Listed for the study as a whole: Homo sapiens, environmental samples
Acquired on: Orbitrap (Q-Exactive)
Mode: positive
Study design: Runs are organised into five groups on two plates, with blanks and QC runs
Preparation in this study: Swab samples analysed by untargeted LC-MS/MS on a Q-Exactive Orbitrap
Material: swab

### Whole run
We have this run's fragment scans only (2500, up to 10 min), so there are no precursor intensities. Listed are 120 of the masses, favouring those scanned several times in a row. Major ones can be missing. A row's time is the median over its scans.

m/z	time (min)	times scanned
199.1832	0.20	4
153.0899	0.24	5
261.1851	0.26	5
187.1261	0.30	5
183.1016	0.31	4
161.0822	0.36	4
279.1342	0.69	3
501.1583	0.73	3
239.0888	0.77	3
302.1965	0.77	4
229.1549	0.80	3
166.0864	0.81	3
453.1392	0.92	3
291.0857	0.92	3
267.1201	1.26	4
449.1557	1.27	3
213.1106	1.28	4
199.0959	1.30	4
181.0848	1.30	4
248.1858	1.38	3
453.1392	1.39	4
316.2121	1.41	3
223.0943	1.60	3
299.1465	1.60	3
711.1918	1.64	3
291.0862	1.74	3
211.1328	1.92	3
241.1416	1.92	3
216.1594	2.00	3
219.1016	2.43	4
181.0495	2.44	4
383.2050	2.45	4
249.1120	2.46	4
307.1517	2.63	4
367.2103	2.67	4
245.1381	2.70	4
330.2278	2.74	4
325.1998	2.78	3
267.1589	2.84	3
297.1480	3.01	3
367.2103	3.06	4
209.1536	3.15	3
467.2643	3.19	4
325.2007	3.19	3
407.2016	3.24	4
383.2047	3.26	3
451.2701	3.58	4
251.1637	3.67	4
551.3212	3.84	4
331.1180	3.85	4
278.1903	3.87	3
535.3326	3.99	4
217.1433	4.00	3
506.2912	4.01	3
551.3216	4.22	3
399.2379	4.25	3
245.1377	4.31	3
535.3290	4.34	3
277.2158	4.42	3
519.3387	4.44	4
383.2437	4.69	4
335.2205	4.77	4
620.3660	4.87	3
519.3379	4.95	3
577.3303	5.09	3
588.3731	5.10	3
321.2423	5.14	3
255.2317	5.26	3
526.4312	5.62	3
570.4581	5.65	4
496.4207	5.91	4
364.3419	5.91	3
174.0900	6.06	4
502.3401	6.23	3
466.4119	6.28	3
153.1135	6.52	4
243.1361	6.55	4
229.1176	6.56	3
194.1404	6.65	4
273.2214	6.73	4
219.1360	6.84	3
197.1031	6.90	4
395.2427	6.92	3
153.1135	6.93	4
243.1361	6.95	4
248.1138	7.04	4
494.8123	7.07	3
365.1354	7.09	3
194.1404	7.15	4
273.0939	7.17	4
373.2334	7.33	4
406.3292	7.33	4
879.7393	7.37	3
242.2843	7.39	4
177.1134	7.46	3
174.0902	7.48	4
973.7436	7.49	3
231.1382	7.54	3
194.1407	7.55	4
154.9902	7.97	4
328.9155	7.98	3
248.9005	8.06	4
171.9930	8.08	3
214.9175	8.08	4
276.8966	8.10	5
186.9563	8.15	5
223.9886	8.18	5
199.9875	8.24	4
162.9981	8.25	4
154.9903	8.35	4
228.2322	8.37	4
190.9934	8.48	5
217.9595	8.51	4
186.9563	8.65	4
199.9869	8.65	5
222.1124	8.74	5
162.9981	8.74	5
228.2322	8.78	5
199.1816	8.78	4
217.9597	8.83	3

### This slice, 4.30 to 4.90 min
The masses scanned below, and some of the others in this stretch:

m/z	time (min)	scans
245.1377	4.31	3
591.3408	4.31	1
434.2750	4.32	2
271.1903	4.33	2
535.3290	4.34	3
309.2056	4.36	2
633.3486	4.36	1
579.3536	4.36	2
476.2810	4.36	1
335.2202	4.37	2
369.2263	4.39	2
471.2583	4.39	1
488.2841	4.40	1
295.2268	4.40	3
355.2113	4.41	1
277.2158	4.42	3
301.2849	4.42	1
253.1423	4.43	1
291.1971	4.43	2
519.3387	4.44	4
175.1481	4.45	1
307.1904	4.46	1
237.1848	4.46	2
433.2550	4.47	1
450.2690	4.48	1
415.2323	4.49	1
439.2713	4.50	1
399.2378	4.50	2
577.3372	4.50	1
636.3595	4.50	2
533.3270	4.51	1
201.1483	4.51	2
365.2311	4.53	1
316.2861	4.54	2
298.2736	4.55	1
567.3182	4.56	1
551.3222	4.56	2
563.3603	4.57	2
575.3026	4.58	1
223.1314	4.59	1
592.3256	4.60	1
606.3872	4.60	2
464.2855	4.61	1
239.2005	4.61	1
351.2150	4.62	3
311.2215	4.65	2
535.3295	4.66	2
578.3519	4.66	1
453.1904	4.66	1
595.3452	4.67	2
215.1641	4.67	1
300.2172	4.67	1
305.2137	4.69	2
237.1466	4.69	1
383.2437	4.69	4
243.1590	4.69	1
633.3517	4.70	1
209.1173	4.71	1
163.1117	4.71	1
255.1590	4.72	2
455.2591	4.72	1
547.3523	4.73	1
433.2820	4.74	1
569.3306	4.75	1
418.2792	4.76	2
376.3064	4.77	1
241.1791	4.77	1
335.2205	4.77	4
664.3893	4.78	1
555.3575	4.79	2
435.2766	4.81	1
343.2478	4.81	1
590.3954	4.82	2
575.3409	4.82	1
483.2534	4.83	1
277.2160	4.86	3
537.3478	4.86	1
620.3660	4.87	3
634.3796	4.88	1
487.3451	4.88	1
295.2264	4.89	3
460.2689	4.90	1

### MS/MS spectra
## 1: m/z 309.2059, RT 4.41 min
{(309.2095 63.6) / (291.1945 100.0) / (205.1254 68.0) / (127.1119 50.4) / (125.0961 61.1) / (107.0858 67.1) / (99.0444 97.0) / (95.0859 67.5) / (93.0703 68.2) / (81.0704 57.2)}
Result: Mass differences fit H2O to 291.1945. Fragments with one fitting formula: 127.1119 C8H15O+, 107.0858 C8H11+, 99.0444 C5H7O2+, 95.0859 C7H11+, 93.0703 C7H9+, 81.0704 C6H9+.

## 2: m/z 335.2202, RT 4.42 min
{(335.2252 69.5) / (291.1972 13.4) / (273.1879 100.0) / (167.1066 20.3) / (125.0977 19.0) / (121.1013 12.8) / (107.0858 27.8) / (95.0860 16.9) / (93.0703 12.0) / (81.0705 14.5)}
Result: Fragments with one fitting formula: 121.1013 C9H13+, 107.0858 C8H11+, 95.0860 C7H11+, 93.0703 C7H9+, 81.0705 C6H9+.

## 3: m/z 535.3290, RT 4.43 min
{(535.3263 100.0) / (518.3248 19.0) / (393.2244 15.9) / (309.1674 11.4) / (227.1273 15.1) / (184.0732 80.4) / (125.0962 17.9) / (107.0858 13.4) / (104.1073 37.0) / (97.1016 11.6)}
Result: Fragments with one fitting formula: 107.0858 C8H11+, 104.1073 C5H14NO+, 97.1016 C7H13+.

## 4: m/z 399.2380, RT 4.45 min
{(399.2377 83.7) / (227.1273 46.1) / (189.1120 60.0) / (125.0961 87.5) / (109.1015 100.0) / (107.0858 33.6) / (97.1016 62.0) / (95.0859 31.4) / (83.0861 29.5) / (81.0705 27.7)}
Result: C21H35O7+; most likely C21H34O7 as [M+H]+. No structure assigned. (p = 0.71).
Peaks:
  m/z 81.0705 C6H9+
  m/z 83.0861 C6H11+
  m/z 95.0859 C7H11+
  m/z 97.1016 C7H13+
  m/z 107.0858 C8H11+
  m/z 109.1015 C8H13+
  m/z 189.1120 C9H17O4+
  m/z 227.1273 C12H19O4+
  m/z 399.2377 precursor

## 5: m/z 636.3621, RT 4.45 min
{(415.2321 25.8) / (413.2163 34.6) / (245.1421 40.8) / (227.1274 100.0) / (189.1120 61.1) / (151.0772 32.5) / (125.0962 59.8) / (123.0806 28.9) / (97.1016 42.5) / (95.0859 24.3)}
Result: Ion formula probably C30H54NO13+. (p = 0.88).
Peaks:
  m/z 95.0859 C7H11+
  m/z 97.1016 C7H13+
  m/z 189.1120 C9H17O4+
  m/z 227.1274 C12H19O4+
  m/z 245.1421 C15H19NO2+•
  m/z 413.2163 C21H33O8+
  m/z 415.2321 C21H35O8+

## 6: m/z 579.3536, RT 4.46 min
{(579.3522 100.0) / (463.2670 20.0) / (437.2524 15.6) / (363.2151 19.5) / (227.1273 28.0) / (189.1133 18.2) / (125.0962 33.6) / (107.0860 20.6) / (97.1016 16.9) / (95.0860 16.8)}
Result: Ion formula probably C32H51O9+. This scan alone may not settle the call. (p = 0.71).
Peaks:
  m/z 95.0860 C7H11+
  m/z 97.1016 C7H13+
  m/z 107.0860 C8H11+
  m/z 227.1273 C12H19O4+
  m/z 437.2524 C24H37O7+
  m/z 579.3522 precursor

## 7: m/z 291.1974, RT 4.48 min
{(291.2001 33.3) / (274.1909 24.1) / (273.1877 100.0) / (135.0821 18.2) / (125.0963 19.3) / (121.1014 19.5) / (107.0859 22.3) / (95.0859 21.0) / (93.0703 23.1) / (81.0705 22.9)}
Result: Mass differences fit H2O to 273.1877. Fragments with one fitting formula: 121.1014 C9H13+, 107.0859 C8H11+, 95.0859 C7H11+, 93.0703 C7H9+, 81.0705 C6H9+.

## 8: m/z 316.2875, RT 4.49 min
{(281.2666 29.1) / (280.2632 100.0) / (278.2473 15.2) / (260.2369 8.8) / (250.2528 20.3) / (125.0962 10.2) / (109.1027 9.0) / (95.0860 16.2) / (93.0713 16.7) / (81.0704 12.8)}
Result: Fragments with one fitting formula: 95.0860 C7H11+, 81.0704 C6H9+.

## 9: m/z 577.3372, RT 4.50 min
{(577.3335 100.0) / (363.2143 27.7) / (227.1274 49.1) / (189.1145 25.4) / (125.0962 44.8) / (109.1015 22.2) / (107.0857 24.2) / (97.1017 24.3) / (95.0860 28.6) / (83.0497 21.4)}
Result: Fragments with one fitting formula: 109.1015 C8H13+, 107.0857 C8H11+, 97.1017 C7H13+, 95.0860 C7H11+, 83.0497 C5H7O+.

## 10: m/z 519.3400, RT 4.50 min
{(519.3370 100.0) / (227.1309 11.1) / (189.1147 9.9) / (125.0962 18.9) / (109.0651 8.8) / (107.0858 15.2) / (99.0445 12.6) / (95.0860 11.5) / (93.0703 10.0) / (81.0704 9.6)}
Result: Fragments with one fitting formula: 109.0651 C7H9O+, 107.0858 C8H11+, 99.0445 C5H7O2+, 95.0860 C7H11+, 93.0703 C7H9+, 81.0704 C6H9+.

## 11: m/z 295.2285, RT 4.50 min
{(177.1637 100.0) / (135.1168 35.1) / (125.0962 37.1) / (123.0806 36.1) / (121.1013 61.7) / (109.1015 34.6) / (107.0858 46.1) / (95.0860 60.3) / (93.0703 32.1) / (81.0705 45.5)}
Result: Fragments with one fitting formula: 135.1168 C10H15+, 121.1013 C9H13+, 109.1015 C8H13+, 107.0858 C8H11+, 95.0860 C7H11+, 93.0703 C7H9+, 81.0705 C6H9+.

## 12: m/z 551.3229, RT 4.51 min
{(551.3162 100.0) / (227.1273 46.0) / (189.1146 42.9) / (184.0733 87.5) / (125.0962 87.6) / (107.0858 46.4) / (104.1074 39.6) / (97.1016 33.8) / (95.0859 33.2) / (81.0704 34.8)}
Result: Candidate ion formulas, none certain: C31H43N4O5+, score 0.09. Fragments with one fitting formula: 107.0858 C8H11+, 104.1074 C5H14NO+, 97.1016 C7H13+, 95.0859 C7H11+, 81.0704 C6H9+.

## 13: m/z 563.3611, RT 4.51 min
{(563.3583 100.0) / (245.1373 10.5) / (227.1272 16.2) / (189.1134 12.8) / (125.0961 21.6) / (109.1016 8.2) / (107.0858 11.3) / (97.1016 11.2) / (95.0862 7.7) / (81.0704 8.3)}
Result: Fragments with one fitting formula: 109.1016 C8H13+, 107.0858 C8H11+, 97.1016 C7H13+, 95.0862 C7H11+, 81.0704 C6H9+.

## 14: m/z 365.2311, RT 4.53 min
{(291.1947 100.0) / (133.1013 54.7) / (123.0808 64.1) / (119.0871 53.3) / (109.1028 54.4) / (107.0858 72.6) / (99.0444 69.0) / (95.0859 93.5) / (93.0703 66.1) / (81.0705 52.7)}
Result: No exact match. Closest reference: 14-hydroxy-14-(hydroxymethyl)-5,9-dimethyltetracyclo[11.2.1.0,.0,]hexadecane-5-carboxylic acid, CC1(C(=O)O)CCCC2(C)C3CCC4CC3(CCC12)CC4(O)CO ([M+H]+ 337.2373), shifted by +27.9949 (+CO). (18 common, 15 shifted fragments) That gives C21H32O5 ([M+H]+). The link is tentative.
Peaks:
  m/z 81.0705 C6H9+
  m/z 93.0703 C7H9+
  m/z 95.0859 C7H11+
  m/z 99.0444 C5H7O2+
  m/z 107.0858 C8H11+
  m/z 133.1013 C10H13+

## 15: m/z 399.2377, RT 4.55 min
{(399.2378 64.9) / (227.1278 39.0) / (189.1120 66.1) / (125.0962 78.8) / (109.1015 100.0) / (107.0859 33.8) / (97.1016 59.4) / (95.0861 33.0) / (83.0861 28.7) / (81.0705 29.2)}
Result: C21H35O7+; most likely C21H34O7 as [M+H]+. No structure assigned. (p = 0.71).
Peaks:
  m/z 81.0705 C6H9+
  m/z 83.0861 C6H11+
  m/z 95.0861 C7H11+
  m/z 97.1016 C7H13+
  m/z 107.0859 C8H11+
  m/z 109.1015 C8H13+
  m/z 189.1120 C9H17O4+
  m/z 227.1278 C12H19O4+
  m/z 399.2378 precursor

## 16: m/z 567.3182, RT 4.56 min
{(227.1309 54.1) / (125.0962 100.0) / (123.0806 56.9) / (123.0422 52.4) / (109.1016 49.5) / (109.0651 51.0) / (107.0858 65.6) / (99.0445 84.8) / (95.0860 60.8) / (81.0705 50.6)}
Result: Fragments with one fitting formula: 109.1016 C8H13+, 109.0651 C7H9O+, 107.0858 C8H11+, 99.0445 C5H7O2+, 95.0860 C7H11+, 81.0705 C6H9+.

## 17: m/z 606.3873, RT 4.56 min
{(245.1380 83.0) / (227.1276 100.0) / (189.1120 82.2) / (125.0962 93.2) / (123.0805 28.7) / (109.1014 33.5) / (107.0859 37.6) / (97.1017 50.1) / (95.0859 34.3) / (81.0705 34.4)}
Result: Fragments with one fitting formula: 109.1014 C8H13+, 107.0859 C8H11+, 97.1017 C7H13+, 95.0859 C7H11+, 81.0705 C6H9+.

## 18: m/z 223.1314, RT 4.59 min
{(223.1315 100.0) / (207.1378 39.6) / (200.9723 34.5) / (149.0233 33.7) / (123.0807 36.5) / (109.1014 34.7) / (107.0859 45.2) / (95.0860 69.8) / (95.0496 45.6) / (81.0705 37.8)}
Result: Fragments with one fitting formula: 109.1014 C8H13+, 107.0859 C8H11+, 95.0860 C7H11+, 95.0496 C6H7O+, 81.0705 C6H9+.

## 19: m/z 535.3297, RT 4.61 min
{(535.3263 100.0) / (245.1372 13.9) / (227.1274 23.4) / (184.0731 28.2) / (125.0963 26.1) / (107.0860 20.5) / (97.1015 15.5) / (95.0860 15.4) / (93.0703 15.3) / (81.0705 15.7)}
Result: Fragments with one fitting formula: 107.0860 C8H11+, 97.1015 C7H13+, 95.0860 C7H11+, 93.0703 C7H9+, 81.0705 C6H9+.

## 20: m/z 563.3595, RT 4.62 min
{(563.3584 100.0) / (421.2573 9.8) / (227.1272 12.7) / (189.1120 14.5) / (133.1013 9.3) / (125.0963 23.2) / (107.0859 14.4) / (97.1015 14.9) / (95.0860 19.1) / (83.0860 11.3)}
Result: Ion formula probably C32H51O8+. This scan alone may not settle the call. (p = 0.78).
Peaks:
  m/z 83.0860 C6H11+
  m/z 95.0860 C7H11+
  m/z 97.1015 C7H13+
  m/z 107.0859 C8H11+
  m/z 133.1013 C10H13+
  m/z 189.1120 C9H17O4+
  m/z 227.1272 C12H19O4+
  m/z 421.2573 C24H37O6+
  m/z 563.3584 precursor

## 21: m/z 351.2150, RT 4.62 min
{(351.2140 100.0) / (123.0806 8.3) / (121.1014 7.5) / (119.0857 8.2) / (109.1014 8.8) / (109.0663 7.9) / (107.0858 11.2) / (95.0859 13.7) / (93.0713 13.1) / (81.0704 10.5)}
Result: Ion formula probably C18H32NaO5+. (p = 0.58).
Peaks:
  m/z 81.0704 C6H9+
  m/z 95.0859 C7H11+
  m/z 107.0858 C8H11+
  m/z 109.1014 C8H13+
  m/z 119.0857 C9H11+
  m/z 121.1014 C9H13+
  m/z 351.2140 precursor

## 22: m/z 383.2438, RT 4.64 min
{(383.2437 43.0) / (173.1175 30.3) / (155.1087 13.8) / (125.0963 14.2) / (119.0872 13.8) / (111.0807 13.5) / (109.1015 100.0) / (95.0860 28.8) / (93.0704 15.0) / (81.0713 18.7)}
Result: Ion formula probably C21H35O6+. (p = 0.73).
Peaks:
  m/z 93.0704 C7H9+
  m/z 95.0860 C7H11+
  m/z 109.1015 C8H13+
  m/z 111.0807 C7H11O+
  m/z 173.1175 C9H17O3+
  m/z 383.2437 precursor

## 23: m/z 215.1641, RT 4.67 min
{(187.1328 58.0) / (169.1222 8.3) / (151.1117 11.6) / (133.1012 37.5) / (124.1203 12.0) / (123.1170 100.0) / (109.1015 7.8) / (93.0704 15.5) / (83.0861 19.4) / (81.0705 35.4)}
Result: C12H23O3+; most likely C12H22O3 as [M+H]+. No structure assigned. (p = 0.97).
Peaks:
  m/z 81.0705 C6H9+
  m/z 83.0861 C6H11+
  m/z 93.0704 C7H9+
  m/z 109.1015 C8H13+
  m/z 123.1170 C9H15+ (loss of C3H8O3)
  m/z 133.1012 C10H13+
  m/z 151.1117 C10H15O+
  m/z 169.1222 C10H17O2+ (loss of C2H6O)
  m/z 187.1328 C10H19O3+ (loss of C2H4)
Structure candidates for C12H22O3 [M+H]+, most likely first:
  ethyl 9-oxodecanoate, CCOC(=O)CCCCCCCC(C)=O 43%
  not listed 57%

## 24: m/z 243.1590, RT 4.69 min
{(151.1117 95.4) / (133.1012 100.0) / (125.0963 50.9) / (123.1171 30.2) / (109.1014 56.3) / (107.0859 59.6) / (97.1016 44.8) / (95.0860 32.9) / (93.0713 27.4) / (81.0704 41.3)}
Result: Level 3: related to the [M+H]+ ion of 2-[(2R,5S)-5-[(2S)-2-hydroxybutyl]oxolan-2-yl]propanoic acid, CCC(O)CC1CCC(C(C)C(=O)O)O1, with +C2H2 (+26.0157 Da). 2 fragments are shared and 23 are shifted. Ion C13H23O4+, neutral C13H22O4. The link is tentative.
Peaks:
  m/z 81.0704 C6H9+
  m/z 95.0860 C7H11+
  m/z 97.1016 C7H13+
  m/z 107.0859 C8H11+
  m/z 109.1014 C8H13+
  m/z 123.1171 C9H15+
  m/z 133.1012 C10H13+
  m/z 151.1117 C10H15O+ (loss of C3H8O3)

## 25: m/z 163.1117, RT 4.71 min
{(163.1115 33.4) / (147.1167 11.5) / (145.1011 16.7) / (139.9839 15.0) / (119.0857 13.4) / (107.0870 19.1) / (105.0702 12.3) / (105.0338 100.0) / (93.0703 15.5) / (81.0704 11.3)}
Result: The ion is C11H15O+. (p = 1.00).
Peaks:
  m/z 81.0704 C6H9+ (loss of C5H6O)
  m/z 93.0703 C7H9+ (loss of C4H6O)
  m/z 105.0338 C7H5O+ (loss of C4H10)
  m/z 105.0702 C8H9+ (loss of C3H6O)
  m/z 119.0857 C9H11+ (loss of C2H4O)
  m/z 145.1011 C11H13+ (loss of H2O)
  m/z 163.1115 precursor

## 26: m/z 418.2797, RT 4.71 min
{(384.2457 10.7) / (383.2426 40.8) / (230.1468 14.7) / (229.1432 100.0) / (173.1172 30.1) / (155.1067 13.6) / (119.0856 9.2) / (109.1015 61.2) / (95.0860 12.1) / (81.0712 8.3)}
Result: Ion formula probably C21H40NO7+.
Peaks:
  m/z 95.0860 C7H11+
  m/z 109.1015 C8H13+
  m/z 119.0856 C9H11+
  m/z 155.1067 C9H15O2+
  m/z 173.1172 C9H17O3+
  m/z 229.1432 C12H21O4+
  m/z 383.2426 C21H35O6+ (loss of H2O + NH3)

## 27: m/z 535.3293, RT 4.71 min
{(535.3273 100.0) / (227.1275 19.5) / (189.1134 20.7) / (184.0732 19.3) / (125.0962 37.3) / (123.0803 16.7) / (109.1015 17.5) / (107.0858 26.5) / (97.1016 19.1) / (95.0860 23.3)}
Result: Fragments with one fitting formula: 109.1015 C8H13+, 107.0858 C8H11+, 97.1016 C7H13+, 95.0860 C7H11+.

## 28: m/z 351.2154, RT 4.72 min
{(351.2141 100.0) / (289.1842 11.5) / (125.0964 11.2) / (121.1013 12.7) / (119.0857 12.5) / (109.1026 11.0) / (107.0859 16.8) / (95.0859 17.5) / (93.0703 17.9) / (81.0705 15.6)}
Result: Ion formula probably C18H32NaO5+. (p = 0.58).
Peaks:
  m/z 81.0705 C6H9+
  m/z 93.0703 C7H9+
  m/z 95.0859 C7H11+
  m/z 107.0859 C8H11+
  m/z 119.0857 C9H11+
  m/z 121.1013 C9H13+
  m/z 351.2141 precursor

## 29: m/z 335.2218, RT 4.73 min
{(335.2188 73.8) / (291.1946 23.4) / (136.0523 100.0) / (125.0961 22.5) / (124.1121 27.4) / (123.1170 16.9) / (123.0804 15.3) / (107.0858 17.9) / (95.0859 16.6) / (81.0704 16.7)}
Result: Fragments with one fitting formula: 124.1121 C8H14N+, 123.1170 C9H15+, 107.0858 C8H11+, 95.0859 C7H11+, 81.0704 C6H9+.

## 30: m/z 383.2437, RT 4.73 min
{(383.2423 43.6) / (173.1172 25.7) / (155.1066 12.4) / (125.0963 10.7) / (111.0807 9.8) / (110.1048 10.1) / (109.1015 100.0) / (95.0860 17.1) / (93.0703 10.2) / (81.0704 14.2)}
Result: Ion formula probably C21H35O6+. (p = 0.73).
Peaks:
  m/z 81.0704 C6H9+
  m/z 93.0703 C7H9+
  m/z 95.0860 C7H11+
  m/z 109.1015 C8H13+
  m/z 111.0807 C7H11O+
  m/z 155.1066 C9H15O2+
  m/z 173.1172 C9H17O3+
  m/z 383.2423 precursor

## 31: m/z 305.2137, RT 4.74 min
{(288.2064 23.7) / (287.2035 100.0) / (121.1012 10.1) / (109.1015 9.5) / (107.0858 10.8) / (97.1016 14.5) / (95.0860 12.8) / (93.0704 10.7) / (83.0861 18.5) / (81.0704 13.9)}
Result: Candidate ion formulas, none certain: C16H33O3S+, score 0.85. The first would be C16H32O3S as [M+H]+. Under C16H33O3S+: assigned ions: 287.2035 C16H31O2S+, 121.1012 C9H13+, 109.1015 C8H13+, 107.0858 C8H11+, 97.1016 C7H13+, 95.0860 C7H11+, 93.0704 C7H9+, 83.0861 C6H11+, 81.0704 C6H9+. Mass differences fit H2O to 287.2035.

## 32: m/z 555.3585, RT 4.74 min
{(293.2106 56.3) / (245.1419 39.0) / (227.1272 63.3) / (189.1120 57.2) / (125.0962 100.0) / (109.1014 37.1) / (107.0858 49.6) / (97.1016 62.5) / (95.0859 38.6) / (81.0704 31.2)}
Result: Fragments with one fitting formula: 109.1014 C8H13+, 107.0858 C8H11+, 97.1016 C7H13+, 95.0859 C7H11+, 81.0704 C6H9+.

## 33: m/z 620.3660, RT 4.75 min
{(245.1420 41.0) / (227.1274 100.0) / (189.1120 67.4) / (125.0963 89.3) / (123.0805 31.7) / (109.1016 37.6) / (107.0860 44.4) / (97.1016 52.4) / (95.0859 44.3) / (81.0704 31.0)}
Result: Ion formula probably C30H54NO12+. This scan alone may not settle the call. (p = 0.79).
Peaks:
  m/z 81.0704 C6H9+
  m/z 95.0859 C7H11+
  m/z 97.1016 C7H13+
  m/z 107.0860 C8H11+
  m/z 109.1016 C8H13+
  m/z 189.1120 C9H17O4+
  m/z 227.1274 C12H19O4+
  m/z 245.1420 C15H19NO2+•

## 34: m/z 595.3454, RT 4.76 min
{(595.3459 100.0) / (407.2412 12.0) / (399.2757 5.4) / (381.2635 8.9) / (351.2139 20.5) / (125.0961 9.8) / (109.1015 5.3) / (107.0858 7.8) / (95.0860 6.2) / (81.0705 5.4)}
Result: Fragments with one fitting formula: 109.1015 C8H13+, 107.0858 C8H11+, 95.0860 C7H11+, 81.0705 C6H9+.

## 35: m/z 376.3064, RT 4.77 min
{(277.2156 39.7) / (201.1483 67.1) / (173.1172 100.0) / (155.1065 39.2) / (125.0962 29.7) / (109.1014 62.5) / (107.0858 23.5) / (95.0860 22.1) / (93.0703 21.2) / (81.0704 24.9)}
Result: C20H42NO5+; most likely C20H38O5 as [M+NH4]+. No structure assigned. (p = 0.90).
Peaks:
  m/z 81.0704 C6H9+
  m/z 93.0703 C7H9+
  m/z 95.0860 C7H11+
  m/z 107.0858 C8H11+
  m/z 109.1014 C8H13+
  m/z 155.1065 C9H15O2+
  m/z 173.1172 C9H17O3+
  m/z 201.1483 C11H21O3+
  m/z 277.2156 C18H29O2+

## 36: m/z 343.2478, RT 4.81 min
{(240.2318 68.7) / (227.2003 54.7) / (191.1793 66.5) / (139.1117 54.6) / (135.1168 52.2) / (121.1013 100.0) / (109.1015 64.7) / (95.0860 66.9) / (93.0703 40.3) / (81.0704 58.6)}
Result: The ion is C19H35O5+. This ion alone may not settle the call. (p = 0.94).
Peaks:
  m/z 81.0704 C6H9+
  m/z 93.0703 C7H9+
  m/z 95.0860 C7H11+
  m/z 109.1015 C8H13+
  m/z 121.1013 C9H13+
  m/z 135.1168 C10H15+
  m/z 139.1117 C9H15O+
  m/z 191.1793 C14H23+
  m/z 227.2003 C14H27O2+

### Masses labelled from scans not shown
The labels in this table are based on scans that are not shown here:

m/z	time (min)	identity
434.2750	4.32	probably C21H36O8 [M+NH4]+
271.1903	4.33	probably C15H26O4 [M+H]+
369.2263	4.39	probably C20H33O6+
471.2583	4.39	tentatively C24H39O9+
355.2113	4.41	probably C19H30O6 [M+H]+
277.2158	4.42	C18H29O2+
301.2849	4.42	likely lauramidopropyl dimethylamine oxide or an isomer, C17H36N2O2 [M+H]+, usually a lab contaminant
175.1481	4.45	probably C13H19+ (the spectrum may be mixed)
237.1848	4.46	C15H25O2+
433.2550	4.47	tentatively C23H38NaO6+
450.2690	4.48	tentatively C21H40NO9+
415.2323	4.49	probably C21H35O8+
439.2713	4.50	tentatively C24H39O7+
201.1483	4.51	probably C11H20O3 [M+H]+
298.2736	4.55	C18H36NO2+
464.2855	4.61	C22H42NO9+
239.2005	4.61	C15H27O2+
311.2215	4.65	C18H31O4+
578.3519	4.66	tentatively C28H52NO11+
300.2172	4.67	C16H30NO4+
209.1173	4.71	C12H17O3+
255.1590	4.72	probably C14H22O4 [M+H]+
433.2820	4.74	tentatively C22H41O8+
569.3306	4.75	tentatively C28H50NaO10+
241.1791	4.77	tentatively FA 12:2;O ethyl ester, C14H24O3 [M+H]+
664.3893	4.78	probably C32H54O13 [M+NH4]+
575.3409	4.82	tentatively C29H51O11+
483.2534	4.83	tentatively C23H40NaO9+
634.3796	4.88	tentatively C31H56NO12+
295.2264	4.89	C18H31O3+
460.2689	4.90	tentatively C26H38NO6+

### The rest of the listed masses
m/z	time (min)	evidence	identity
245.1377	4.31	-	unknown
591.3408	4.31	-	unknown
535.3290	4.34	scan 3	unknown
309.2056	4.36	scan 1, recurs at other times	unknown (perhaps background, or a peak's tail)
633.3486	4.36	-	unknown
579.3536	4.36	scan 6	tentatively C32H51O9+
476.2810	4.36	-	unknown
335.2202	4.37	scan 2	unknown
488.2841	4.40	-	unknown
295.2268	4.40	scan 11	unknown
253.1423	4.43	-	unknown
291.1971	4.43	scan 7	unknown
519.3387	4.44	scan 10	unknown
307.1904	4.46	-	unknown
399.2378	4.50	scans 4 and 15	probably C21H34O7 [M+H]+
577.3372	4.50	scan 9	unknown
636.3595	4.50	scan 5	tentatively C30H54NO13+
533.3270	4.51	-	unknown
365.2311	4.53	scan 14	probably C21H32O5 [M+H]+
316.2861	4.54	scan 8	unknown
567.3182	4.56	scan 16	unknown
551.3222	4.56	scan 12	unknown
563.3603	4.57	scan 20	tentatively C32H51O8+
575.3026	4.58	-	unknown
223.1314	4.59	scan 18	unknown
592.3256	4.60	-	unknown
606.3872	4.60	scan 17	unknown
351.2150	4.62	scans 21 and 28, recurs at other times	tentatively C18H32NaO5+ (perhaps background, or a peak's tail)
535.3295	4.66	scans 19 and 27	unknown
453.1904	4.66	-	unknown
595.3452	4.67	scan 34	unknown
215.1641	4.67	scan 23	probably C12H22O3 [M+H]+
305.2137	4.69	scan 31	unknown
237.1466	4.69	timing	probably [M+Na]+ of the molecule that gives 215.1641 (C12H22O3)
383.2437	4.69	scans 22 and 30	tentatively C21H35O6+
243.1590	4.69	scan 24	probably C13H22O4 [M+H]+
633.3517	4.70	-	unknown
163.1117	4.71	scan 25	C11H15O+
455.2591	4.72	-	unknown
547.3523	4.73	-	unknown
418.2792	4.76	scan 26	tentatively C21H40NO7+
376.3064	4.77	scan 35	probably C20H38O5 [M+NH4]+
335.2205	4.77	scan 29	unknown
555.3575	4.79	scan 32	unknown
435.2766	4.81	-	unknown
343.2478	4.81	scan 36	probably C19H35O5+
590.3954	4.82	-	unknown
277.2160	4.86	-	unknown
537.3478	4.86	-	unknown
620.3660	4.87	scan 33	tentatively C30H54NO12+
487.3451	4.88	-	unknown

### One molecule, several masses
- At 4.67 min, 2 masses probably come from one molecule, C12H22O3: 215.1641 [M+H]+ and 237.1466 [M+Na]+.